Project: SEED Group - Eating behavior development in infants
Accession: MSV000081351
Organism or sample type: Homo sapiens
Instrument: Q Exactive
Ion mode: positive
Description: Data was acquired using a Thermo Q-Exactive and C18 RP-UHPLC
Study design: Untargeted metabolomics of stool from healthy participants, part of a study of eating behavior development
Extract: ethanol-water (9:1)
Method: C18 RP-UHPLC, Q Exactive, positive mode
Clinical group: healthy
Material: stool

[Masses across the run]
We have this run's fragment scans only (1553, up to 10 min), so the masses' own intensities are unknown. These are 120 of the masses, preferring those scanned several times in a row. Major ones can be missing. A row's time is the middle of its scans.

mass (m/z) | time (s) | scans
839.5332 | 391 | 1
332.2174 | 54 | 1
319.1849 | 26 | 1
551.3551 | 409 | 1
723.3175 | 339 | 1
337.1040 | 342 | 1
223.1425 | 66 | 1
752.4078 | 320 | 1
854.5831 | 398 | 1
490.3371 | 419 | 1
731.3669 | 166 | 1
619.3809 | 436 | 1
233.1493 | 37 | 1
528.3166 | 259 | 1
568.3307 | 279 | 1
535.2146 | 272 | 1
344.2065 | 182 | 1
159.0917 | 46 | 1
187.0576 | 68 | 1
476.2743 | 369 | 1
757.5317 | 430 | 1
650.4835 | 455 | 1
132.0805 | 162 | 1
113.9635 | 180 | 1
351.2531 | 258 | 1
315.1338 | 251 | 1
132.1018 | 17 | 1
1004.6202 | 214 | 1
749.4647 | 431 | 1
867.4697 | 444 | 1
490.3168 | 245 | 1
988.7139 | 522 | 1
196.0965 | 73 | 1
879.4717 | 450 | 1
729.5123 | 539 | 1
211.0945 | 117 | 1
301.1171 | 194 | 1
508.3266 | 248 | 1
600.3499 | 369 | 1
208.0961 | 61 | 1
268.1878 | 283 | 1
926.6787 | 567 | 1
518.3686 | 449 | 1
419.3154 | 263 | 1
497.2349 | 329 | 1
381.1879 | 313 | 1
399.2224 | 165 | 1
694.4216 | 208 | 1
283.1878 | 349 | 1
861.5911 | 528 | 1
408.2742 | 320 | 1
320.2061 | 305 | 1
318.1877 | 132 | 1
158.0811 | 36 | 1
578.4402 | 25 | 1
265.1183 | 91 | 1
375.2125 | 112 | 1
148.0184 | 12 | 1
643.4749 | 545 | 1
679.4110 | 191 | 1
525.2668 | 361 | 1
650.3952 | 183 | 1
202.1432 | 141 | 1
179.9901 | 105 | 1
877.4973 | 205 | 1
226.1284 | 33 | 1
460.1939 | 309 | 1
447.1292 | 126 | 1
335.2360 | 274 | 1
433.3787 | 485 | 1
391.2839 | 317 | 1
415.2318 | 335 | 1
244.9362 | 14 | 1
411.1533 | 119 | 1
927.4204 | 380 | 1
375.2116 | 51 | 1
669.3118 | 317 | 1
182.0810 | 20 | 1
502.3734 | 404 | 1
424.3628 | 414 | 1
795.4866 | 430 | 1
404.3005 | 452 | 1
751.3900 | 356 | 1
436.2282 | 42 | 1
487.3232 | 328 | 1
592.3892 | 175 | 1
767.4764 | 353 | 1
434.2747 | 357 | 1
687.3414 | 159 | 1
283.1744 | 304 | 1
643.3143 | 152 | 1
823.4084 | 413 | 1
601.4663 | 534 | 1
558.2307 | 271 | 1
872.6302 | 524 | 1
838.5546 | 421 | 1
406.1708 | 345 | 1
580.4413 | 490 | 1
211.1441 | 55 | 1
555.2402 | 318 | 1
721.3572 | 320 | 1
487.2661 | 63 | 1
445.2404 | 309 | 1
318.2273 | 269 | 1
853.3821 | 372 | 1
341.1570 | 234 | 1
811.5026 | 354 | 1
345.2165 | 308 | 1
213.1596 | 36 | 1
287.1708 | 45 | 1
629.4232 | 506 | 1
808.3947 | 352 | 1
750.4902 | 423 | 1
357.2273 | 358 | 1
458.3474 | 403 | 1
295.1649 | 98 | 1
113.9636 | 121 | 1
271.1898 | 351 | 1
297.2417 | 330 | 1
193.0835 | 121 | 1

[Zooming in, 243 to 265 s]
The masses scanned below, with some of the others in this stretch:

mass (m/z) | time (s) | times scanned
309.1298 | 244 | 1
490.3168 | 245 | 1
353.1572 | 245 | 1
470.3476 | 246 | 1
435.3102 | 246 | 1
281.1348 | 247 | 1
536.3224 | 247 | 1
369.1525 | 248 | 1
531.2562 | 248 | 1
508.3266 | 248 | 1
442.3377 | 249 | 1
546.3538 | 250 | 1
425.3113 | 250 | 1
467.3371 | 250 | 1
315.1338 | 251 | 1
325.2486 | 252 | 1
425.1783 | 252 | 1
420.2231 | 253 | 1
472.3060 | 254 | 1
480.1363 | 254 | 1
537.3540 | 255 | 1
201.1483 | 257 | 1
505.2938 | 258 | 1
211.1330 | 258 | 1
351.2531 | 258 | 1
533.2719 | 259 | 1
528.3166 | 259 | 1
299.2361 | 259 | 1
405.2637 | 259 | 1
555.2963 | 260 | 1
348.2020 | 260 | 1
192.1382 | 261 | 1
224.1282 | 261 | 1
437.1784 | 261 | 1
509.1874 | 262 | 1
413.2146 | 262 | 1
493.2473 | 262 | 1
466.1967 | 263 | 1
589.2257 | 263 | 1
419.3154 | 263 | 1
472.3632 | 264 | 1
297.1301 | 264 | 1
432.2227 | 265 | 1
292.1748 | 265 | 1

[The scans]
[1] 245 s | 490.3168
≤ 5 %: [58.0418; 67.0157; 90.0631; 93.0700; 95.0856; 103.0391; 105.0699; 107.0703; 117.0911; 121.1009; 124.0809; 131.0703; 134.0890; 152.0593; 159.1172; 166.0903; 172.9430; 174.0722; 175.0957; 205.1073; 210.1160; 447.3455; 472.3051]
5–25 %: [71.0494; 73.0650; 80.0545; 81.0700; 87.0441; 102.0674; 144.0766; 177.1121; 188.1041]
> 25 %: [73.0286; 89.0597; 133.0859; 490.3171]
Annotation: Ion formula C28H44NO6+; adduct and structure open.
Peak assignments: 71.0494: C4H7O+; 73.0286: C3H5O2+; 73.0650: C4H9O+; 81.0700: C6H9+; 87.0441: C4H7O2+; 93.0700: C7H9+; 95.0856: C7H11+; 103.0391: C4H7O3+; 117.0911: C6H13O2+; 121.1009: C9H13+; 131.0703: C6H11O3+; 205.1073: C9H17O5+; 472.3051: C28H42NO5+ loss of H2O; 490.3171: C28H44NO6+ precursor

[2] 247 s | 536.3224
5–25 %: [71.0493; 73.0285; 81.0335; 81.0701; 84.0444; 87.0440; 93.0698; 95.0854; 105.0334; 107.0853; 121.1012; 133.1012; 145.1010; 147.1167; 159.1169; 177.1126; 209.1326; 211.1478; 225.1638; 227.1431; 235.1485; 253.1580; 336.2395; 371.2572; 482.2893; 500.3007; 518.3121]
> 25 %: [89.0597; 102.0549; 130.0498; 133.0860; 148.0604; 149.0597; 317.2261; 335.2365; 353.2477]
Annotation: Ion C29H46NO8+, likely [M+H]+ of C29H45NO8; structure open. Class: Steroids and steroid derivatives.
Peak assignments: 71.0493: C4H7O+; 73.0285: C3H5O2+; 81.0335: C5H5O+; 81.0701: C6H9+; 84.0444: C4H6NO+; 87.0440: C4H7O2+; 93.0698: C7H9+; 95.0854: C7H11+; 102.0549: C4H8NO2+; 105.0334: C7H5O+; 107.0853: C8H11+; 121.1012: C9H13+; 130.0498: C5H8NO3+; 145.1010: C11H13+; 147.1167: C11H15+; 148.0604: C5H10NO4+; 149.0597: C9H9O2+; 159.1169: C12H15+; 209.1326: C16H17+; 211.1478: C16H19+; 225.1638: C17H21+; 227.1431: C16H19O+; 235.1485: C18H19+; 253.1580: C18H21O+; 353.2477: C24H33O2+; 371.2572: C24H35O3+; 482.2893: C29H40NO5+ loss of 3 H2O; 500.3007: C29H42NO6+ loss of 2 H2O; 518.3121: C29H44NO7+ loss of H2O

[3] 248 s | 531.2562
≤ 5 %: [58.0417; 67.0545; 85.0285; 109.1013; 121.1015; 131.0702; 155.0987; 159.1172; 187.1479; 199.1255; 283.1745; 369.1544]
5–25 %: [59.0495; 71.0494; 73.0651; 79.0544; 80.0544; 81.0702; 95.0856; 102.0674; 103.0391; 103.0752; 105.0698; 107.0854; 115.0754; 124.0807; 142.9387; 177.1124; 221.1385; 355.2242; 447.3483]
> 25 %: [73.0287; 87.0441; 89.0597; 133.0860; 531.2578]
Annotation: Ion C27H40NaO9+, likely [M+Na]+ of C27H40O9; structure open.
Peak assignments: 59.0495: C3H7O+; 71.0494: C4H7O+; 73.0287: C3H5O2+; 73.0651: C4H9O+; 79.0544: C6H7+; 81.0702: C6H9+; 87.0441: C4H7O2+; 89.0597: C4H9O2+; 95.0856: C7H11+; 103.0391: C4H7O3+; 103.0752: C5H11O2+; 105.0698: C8H9+; 107.0854: C8H11+; 109.1013: C8H13+; 115.0754: C6H11O2+; 131.0702: C6H11O3+; 159.1172: C12H15+; 177.1124: C8H17O4+; 221.1385: C10H21O5+; 355.2242: C21H32NaO3+; 531.2578: C27H40NaO9+ precursor
Chance of each structure for C27H40O9 [M+Na]+: CC12CCC(O)CC1=CCC1C2CCC2(C)C(C(=O)COC3OC(C(=O)O)C(O)C(O)C3O)CCC12, p=0.39; CC(=O)C1(O)CCC2C3CCC4CC(OC5OC(C(=O)O)C(O)C(O)C5O)=CCC4(C)C3CCC21C, p=0.04; something else, p=0.57

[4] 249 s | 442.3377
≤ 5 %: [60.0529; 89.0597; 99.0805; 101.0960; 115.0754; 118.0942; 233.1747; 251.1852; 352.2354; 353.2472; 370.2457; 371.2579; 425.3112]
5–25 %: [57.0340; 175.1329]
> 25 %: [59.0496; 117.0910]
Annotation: [M+NH4]+ of C21H44O8, probably PPG (7), CC(O)COC(C)COC(C)COC(C)COC(C)COC(C)COC(C)CO. Class: Organooxygen compounds.
Peak assignments: 57.0340: C3H5O+; 59.0496: C3H7O+; 117.0910: C6H13O2+; 175.1329: C9H19O3+
Chance of each structure for C21H44O8 [M+NH4]+: PPG (7), CC(O)COC(C)COC(C)COC(C)COC(C)COC(C)COC(C)CO, p=0.86; CC(O)COCC(C)OCC(C)OCC(C)OCC(C)OCC(C)OCC(C)O, p=0.03; something else, p=0.11

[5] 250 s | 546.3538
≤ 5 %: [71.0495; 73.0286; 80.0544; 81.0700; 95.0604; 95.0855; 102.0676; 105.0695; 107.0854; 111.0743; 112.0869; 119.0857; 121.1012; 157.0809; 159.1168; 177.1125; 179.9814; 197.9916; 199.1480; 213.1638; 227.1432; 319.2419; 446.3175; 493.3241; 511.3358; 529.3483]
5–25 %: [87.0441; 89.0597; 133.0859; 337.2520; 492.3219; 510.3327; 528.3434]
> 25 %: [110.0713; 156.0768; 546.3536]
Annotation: Ion C30H48N3O6+, likely [M+H]+ of C30H47N3O6; structure open. Class: Steroids and steroid derivatives.
Peak assignments: 87.0441: C4H7O2+; 110.0713: C5H8N3+; 156.0768: C6H10N3O2+; 337.2520: C24H33O+; 492.3219: C30H42N3O3+ loss of 3 H2O; 510.3327: C30H44N3O4+ loss of 2 H2O; 528.3434: C30H46N3O5+ loss of H2O; 546.3536: C30H48N3O6+ precursor
Chance of each structure for C30H47N3O6 [M+H]+: His-CA, CC(CCC(=O)NC(Cc1cnc[nH]1)C(=O)O)C1CCC2C3C(O)CC4CC(O)CCC4(C)C3CC(O)C12C, p=0.14; His-bMCA, CC(CCC(=O)NC(Cc1cnc[nH]1)C(=O)O)C1CCC2C3C(O)C(O)C4CC(O)CCC4(C)C3CCC12C (in silico), p=0.08; something else, p=0.78

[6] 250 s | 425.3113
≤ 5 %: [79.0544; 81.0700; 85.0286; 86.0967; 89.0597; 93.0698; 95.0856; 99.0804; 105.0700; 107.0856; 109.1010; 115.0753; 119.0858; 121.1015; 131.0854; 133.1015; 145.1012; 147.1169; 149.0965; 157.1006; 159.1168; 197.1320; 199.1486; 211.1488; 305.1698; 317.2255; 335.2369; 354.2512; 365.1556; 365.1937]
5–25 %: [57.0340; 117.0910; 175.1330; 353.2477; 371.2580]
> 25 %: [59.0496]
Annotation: Appears at about the same time as scan 4, and the two masses fit one molecule, C21H44O8, as [M+NH4]+ there and [M+H]+ here. C21H44O8, [M+H]+: PPG (7) or an isomer (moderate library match). C(OC(C)COC(C)COC(C)COC(C)COC(C)CO)C(C)OCC(C)O. Compound class: Organic oxygen compounds / Organooxygen compounds.
Peak assignments: 57.0340: C3H5O+; 59.0496: C3H7O+; 89.0597: C4H9O2+; 99.0804: C6H11O+; 115.0753: C6H11O2+; 117.0910: C6H13O2+; 175.1330: C9H19O3+

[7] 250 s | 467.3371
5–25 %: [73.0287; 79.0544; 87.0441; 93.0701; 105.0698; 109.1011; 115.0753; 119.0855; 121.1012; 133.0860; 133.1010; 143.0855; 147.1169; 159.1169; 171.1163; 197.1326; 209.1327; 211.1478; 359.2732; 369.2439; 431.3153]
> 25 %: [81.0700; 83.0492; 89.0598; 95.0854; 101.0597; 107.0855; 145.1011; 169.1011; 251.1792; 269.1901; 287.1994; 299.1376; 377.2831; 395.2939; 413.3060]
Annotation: Ion C27H47O6+, likely [M+H]+ of C27H46O6; structure open. Class: Steroids and steroid derivatives.
Peak assignments: 73.0287: C3H5O2+; 79.0544: C6H7+; 81.0700: C6H9+; 83.0492: C5H7O+; 87.0441: C4H7O2+; 93.0701: C7H9+; 95.0854: C7H11+; 101.0597: C5H9O2+; 105.0698: C8H9+; 107.0855: C8H11+; 109.1011: C8H13+; 115.0753: C6H11O2+; 119.0855: C9H11+; 121.1012: C9H13+; 143.0855: C11H11+; 145.1011: C11H13+; 147.1169: C11H15+; 159.1169: C12H15+; 169.1011: C13H13+; 171.1163: C13H15+; 197.1326: C15H17+; 209.1327: C16H17+; 211.1478: C16H19+; 251.1792: C19H23+; 369.2439: C24H33O3+; 377.2831: C27H37O+; 395.2939: C27H39O2+; 413.3060: C27H41O3+ loss of 3 H2O; 431.3153: C27H43O4+ loss of 2 H2O

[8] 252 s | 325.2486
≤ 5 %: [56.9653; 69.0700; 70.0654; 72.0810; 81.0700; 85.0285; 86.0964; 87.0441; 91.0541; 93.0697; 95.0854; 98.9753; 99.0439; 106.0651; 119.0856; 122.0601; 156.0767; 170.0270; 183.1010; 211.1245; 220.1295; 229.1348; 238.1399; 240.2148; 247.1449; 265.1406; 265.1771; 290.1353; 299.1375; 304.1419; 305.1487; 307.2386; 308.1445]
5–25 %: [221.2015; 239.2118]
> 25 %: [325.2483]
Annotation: Ion formula C18H33N2O3+; adduct and structure open.
Peak assignments: 69.0700: C5H9+; 70.0654: C4H8N+; 72.0810: C4H10N+; 81.0700: C6H9+; 85.0285: C4H5O2+; 86.0964: C5H12N+; 87.0441: C4H7O2+; 91.0541: C7H7+; 93.0697: C7H9+; 95.0854: C7H11+; 99.0439: C5H7O2+; 106.0651: C7H8N+; 119.0856: C9H11+; 122.0601: C7H8NO+; 183.1010: C10H15O3+; 221.2015: C14H25N2+; 239.2118: C14H27N2O+ loss of C4H6O2; 307.2386: C18H31N2O2+ loss of H2O; 325.2483: C18H33N2O3+ precursor

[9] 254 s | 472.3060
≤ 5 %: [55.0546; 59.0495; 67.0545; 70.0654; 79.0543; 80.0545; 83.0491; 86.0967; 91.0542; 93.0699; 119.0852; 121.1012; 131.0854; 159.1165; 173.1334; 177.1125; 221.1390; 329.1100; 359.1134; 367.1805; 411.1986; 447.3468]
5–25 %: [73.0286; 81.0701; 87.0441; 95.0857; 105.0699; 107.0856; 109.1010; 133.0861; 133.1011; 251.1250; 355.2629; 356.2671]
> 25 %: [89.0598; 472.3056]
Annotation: Tentative composition C28H42NO5+. This scan alone may not settle the call.
Peak assignments: 55.0546: C4H7+; 59.0495: C3H7O+; 67.0545: C5H7+; 70.0654: C4H8N+; 73.0286: C3H5O2+; 79.0543: C6H7+; 81.0701: C6H9+; 83.0491: C5H7O+; 86.0967: C5H12N+; 87.0441: C4H7O2+; 91.0542: C7H7+; 93.0699: C7H9+; 95.0857: C7H11+; 105.0699: C8H9+; 107.0856: C8H11+; 109.1010: C8H13+; 119.0852: C9H11+; 121.1012: C9H13+; 131.0854: C10H11+; 159.1165: C12H15+; 173.1334: C13H17+; 355.2629: C24H35O2+; 472.3056: C28H42NO5+ precursor

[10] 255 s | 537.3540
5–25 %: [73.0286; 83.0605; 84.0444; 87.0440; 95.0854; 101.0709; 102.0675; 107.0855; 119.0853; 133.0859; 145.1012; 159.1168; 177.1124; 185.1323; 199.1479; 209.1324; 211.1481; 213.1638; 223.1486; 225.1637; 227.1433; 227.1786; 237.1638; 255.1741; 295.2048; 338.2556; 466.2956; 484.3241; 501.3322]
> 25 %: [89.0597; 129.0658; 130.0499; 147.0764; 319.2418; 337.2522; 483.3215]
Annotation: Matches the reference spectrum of Gln-CA. Formula C29H48N2O7, ion [M+H]+, structure CC(CCC(=O)NC(CCC(N)=O)C(=O)O)C1CCC2C3C(O)CC4CC(O)CCC4(C)C3CC(O)C12C. The spectrum does not separate it from Gln-aMCA (CC(CCC(=O)NC(CCC(N)=O)C(=O)O)C1CCC2C3C(O)C(O)C4CC(O)CCC4(C)C3CCC12C).
Peak assignments: 83.0605: C4H7N2+; 84.0444: C4H6NO+; 95.0854: C7H11+; 101.0709: C4H9N2O+; 107.0855: C8H11+; 119.0853: C9H11+; 129.0658: C5H9N2O2+; 130.0499: C5H8NO3+; 145.1012: C11H13+; 147.0764: C5H11N2O3+; 159.1168: C12H15+; 185.1323: C14H17+; 199.1479: C15H19+; 209.1324: C16H17+; 211.1481: C16H19+; 213.1638: C16H21+; 223.1486: C17H19+; 225.1637: C17H21+; 227.1433: C16H19O+; 227.1786: C17H23+; 237.1638: C18H21+; 255.1741: C18H23O+; 295.2048: C21H27O+; 466.2956: C29H40NO4+; 483.3215: C29H43N2O4+ loss of 3 H2O; 501.3322: C29H45N2O5+ loss of 2 H2O

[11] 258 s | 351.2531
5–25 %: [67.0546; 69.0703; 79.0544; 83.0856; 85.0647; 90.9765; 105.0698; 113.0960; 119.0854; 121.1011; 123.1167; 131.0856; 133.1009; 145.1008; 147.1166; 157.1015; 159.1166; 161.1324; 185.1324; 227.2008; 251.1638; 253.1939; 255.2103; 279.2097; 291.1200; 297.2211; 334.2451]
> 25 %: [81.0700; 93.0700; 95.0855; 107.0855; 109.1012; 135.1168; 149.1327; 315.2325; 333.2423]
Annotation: Ion formula C21H35O4+; adduct and structure open.
Peak assignments: 67.0546: C5H7+; 69.0703: C5H9+; 79.0544: C6H7+; 81.0700: C6H9+; 83.0856: C6H11+; 85.0647: C5H9O+; 93.0700: C7H9+; 95.0855: C7H11+; 105.0698: C8H9+; 107.0855: C8H11+; 109.1012: C8H13+; 113.0960: C7H13O+; 119.0854: C9H11+; 121.1011: C9H13+; 123.1167: C9H15+; 131.0856: C10H11+; 135.1168: C10H15+; 145.1008: C11H13+; 147.1166: C11H15+; 149.1327: C11H17+; 157.1015: C12H13+; 159.1166: C12H15+; 161.1324: C12H17+; 185.1324: C14H17+; 227.2008: C14H27O2+; 251.1638: C15H23O3+; 255.2103: C19H27+; 279.2097: C21H27+; 297.2211: C21H29O+ loss of 3 H2O; 315.2325: C21H31O2+ loss of 2 H2O; 333.2423: C21H33O3+ loss of H2O

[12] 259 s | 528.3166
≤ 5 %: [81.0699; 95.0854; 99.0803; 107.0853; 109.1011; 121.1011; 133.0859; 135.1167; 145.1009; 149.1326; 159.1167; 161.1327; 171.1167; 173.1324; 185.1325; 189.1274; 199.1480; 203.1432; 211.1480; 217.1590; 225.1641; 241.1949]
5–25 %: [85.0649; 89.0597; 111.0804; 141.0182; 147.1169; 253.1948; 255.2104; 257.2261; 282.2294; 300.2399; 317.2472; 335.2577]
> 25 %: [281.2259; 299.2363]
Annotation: Ion C27H46NO9+, likely [M+NH4]+ of C27H42O9; structure open. Class: Steroids and steroid derivatives.
Peak assignments: 85.0649: C5H9O+; 89.0597: C4H9O2+; 95.0854: C7H11+; 111.0804: C7H11O+; 135.1167: C10H15+; 141.0182: C6H5O4+; 147.1169: C11H15+; 159.1167: C12H15+; 161.1327: C12H17+; 171.1167: C13H15+; 253.1948: C19H25+; 255.2104: C19H27+; 257.2261: C19H29+; 281.2259: C21H29+; 299.2363: C21H31O+; 317.2472: C21H33O2+; 335.2577: C21H35O3+

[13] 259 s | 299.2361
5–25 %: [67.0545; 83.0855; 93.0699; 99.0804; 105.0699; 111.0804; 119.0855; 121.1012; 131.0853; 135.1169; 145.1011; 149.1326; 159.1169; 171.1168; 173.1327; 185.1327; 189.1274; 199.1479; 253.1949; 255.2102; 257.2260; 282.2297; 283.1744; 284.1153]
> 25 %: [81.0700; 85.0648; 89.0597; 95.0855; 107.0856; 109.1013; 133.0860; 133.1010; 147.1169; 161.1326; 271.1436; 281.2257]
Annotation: Ion formula C21H31O+; adduct and structure open.
Peak assignments: 67.0545: C5H7+; 81.0700: C6H9+; 83.0855: C6H11+; 85.0648: C5H9O+; 93.0699: C7H9+; 95.0855: C7H11+; 99.0804: C6H11O+; 105.0699: C8H9+; 107.0856: C8H11+; 109.1013: C8H13+; 111.0804: C7H11O+; 119.0855: C9H11+; 121.1012: C9H13+; 131.0853: C10H11+; 135.1169: C10H15+; 145.1011: C11H13+; 147.1169: C11H15+; 149.1326: C11H17+; 159.1169: C12H15+; 161.1326: C12H17+; 171.1168: C13H15+; 173.1327: C13H17+; 185.1327: C14H17+; 189.1274: C13H17O+; 199.1479: C15H19+; 253.1949: C19H25+ loss of C2H6O; 255.2102: C19H27+ loss of C2H4O; 257.2260: C19H29+ loss of C2H2O; 281.2257: C21H29+ loss of H2O

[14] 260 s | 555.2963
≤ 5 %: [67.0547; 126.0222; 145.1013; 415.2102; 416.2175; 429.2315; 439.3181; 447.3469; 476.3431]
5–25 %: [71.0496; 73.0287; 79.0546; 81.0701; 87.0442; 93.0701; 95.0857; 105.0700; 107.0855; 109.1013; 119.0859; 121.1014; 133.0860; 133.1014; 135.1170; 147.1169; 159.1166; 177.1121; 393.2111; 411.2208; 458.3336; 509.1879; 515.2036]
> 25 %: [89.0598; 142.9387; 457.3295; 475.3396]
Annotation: Ion C27H48NaO8S+, likely [M+Na]+ of C27H48O8S; structure open. Class: Steroids and steroid derivatives.
Peak assignments: 67.0547: C5H7+; 71.0496: C4H7O+; 73.0287: C3H5O2+; 79.0546: C6H7+; 81.0701: C6H9+; 87.0442: C4H7O2+; 93.0701: C7H9+; 95.0857: C7H11+; 105.0700: C8H9+; 107.0855: C8H11+; 109.1013: C8H13+; 119.0859: C9H11+; 121.1014: C9H13+; 135.1170: C10H15+; 145.1013: C11H13+; 147.1169: C11H15+; 159.1166: C12H15+; 411.2208: C22H35O5S+; 429.2315: C22H37O6S+; 457.3295: C27H46NaO4+ loss of H2O4S; 475.3396: C27H48NaO5+ loss of SO3

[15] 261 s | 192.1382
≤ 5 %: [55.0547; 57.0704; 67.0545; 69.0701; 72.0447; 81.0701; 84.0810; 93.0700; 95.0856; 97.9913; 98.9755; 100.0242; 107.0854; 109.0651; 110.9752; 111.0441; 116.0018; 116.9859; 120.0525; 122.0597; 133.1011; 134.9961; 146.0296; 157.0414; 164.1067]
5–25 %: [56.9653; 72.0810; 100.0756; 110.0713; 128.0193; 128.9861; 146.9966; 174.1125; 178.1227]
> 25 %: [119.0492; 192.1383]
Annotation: Ion formula C12H18NO+; adduct and structure open. Class: Benzene and substituted derivatives.
Peak assignments: 72.0810: C4H10N+; 100.0756: C5H10NO+ loss of C7H8; 119.0492: C8H7O+ loss of C4H11N; 178.1227: C11H16NO+ loss of CH2; 192.1383: C12H18NO+ precursor

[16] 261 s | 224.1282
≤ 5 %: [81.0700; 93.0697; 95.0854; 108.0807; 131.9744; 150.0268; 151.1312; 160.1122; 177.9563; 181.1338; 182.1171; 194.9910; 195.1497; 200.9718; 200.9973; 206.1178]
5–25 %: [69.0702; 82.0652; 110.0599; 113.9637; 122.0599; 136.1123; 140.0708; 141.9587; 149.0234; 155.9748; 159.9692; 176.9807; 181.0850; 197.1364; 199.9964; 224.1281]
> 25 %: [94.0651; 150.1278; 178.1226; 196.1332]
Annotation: Ion formula C12H18NO3+; adduct and structure open. Class: Carboxylic acids and derivatives.
Peak assignments: 69.0702: C5H9+; 82.0652: C5H8N+; 94.0651: C6H8N+; 108.0807: C7H10N+; 110.0599: C6H8NO+; 122.0599: C7H8NO+; 136.1123: C9H14N+ loss of C3H4O3; 140.0708: C7H10NO2+ loss of C5H8O; 150.1278: C10H16N+ loss of C2H2O3; 178.1226: C11H16NO+ loss of CH2O2; 181.0850: C10H13O3+ loss of C2H5N; 182.1171: C10H16NO2+ loss of C2H2O; 196.1332: C11H18NO2+ loss of CO; 224.1281: C12H18NO3+ precursor

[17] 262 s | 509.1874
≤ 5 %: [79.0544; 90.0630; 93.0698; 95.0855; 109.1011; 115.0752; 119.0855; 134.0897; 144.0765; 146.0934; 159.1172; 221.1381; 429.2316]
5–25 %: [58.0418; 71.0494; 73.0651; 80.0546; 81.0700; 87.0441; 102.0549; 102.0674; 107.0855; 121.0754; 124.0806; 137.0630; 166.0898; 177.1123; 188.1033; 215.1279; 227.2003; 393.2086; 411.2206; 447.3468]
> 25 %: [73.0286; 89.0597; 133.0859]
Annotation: By mass alone: 121.0754 C7H9N2+, 107.0855 C8H11+, 102.0549 C4H8NO2+, 89.0597 C4H9O2+, 87.0441 C4H7O2+, 81.0700 C6H9+, 73.0651 C4H9O+, 73.0286 C3H5O2+, 71.0494 C4H7O+. No confident formula. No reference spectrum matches.

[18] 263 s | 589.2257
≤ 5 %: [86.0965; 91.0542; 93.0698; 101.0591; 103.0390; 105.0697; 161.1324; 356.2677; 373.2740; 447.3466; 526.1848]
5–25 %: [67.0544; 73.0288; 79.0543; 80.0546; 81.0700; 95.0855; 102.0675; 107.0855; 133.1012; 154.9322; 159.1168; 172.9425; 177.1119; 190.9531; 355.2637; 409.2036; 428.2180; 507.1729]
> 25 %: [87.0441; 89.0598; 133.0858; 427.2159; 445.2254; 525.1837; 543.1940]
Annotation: By mass alone: 159.1168 C12H15+, 107.0855 C8H11+, 95.0855 C7H11+, 89.0598 C4H9O2+, 87.0441 C4H7O2+, 81.0700 C6H9+, 79.0543 C6H7+, 73.0288 C3H5O2+, 67.0544 C5H7+. No confident formula. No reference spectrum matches.

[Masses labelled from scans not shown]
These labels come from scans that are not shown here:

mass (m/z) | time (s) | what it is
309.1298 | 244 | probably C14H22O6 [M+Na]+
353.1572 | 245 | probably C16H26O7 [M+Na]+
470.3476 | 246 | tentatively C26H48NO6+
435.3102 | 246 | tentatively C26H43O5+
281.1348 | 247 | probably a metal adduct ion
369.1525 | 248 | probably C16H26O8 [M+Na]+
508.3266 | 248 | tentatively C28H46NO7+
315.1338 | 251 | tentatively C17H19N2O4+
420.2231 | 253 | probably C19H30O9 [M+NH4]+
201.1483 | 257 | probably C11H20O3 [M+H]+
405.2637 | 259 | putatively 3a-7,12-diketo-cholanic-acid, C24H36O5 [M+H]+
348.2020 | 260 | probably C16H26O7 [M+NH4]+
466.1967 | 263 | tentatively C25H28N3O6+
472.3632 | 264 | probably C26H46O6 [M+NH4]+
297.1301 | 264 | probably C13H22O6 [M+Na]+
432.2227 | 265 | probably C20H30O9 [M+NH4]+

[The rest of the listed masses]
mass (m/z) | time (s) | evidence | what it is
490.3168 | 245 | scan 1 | C28H44NO6+
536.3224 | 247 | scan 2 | probably C29H45NO8 [M+H]+
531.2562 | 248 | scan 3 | probably C27H40O9 [M+Na]+
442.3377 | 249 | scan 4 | likely PPG (7), C21H44O8 [M+NH4]+, usually a lab contaminant
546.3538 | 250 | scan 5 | probably C30H47N3O6 [M+H]+
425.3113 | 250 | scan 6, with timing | probably [M+H]+ of the molecule that gives 442.3377 (likely PPG (7)), usually a lab contaminant
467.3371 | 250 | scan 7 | probably C27H46O6 [M+H]+
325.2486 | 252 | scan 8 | C18H33N2O3+
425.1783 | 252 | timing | probably [M+Na]+ of the molecule that gives 420.2231 (C19H30O9)
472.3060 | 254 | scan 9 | tentatively C28H42NO5+
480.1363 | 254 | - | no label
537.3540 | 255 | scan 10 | putatively Gln-CA or an isomer, C29H48N2O7 [M+H]+
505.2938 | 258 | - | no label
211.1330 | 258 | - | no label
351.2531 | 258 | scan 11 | C21H35O4+
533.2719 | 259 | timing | probably [M+Na]+ of the molecule that gives 528.3166 (C27H42O9)
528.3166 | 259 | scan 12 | probably C27H42O9 [M+NH4]+
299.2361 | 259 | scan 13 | C21H31O+
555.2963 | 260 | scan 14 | probably C27H48O8S [M+Na]+
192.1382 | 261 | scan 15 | C12H18NO+
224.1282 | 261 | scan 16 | C12H18NO3+
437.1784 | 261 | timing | probably [M+Na]+ of the molecule that gives 432.2227 (C20H30O9)
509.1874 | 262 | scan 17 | no label
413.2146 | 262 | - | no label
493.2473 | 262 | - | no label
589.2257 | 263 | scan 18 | no label
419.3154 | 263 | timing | probably [M+H-2H2O]+ of the molecule that gives 472.3632 (C26H46O6)
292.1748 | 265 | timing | probably [M+NH4]+ of the molecule that gives 297.1301 (C13H22O6)

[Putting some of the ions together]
- At 249 s, 2 masses probably come from one molecule, likely PPG (7) (C21H44O8), usually a lab contaminant: 442.3377 [M+NH4]+ and 425.3113 [M+H]+.
- At 253 s, 2 masses probably come from one molecule, C19H30O9: 420.2231 [M+NH4]+ and 425.1783 [M+Na]+.
- At 259 s, 2 masses probably come from one molecule, C27H42O9: 528.3166 [M+NH4]+ and 533.2719 [M+Na]+.
- At 264 s, 2 masses probably come from one molecule, C26H46O6: 472.3632 [M+NH4]+ and 419.3154 [M+H-2H2O]+.
- At 264 s, 2 masses probably come from one molecule, C13H22O6: 297.1301 [M+Na]+ and 292.1748 [M+NH4]+.
- At 265 s, 2 masses probably come from one molecule, C20H30O9: 432.2227 [M+NH4]+ and 437.1784 [M+Na]+.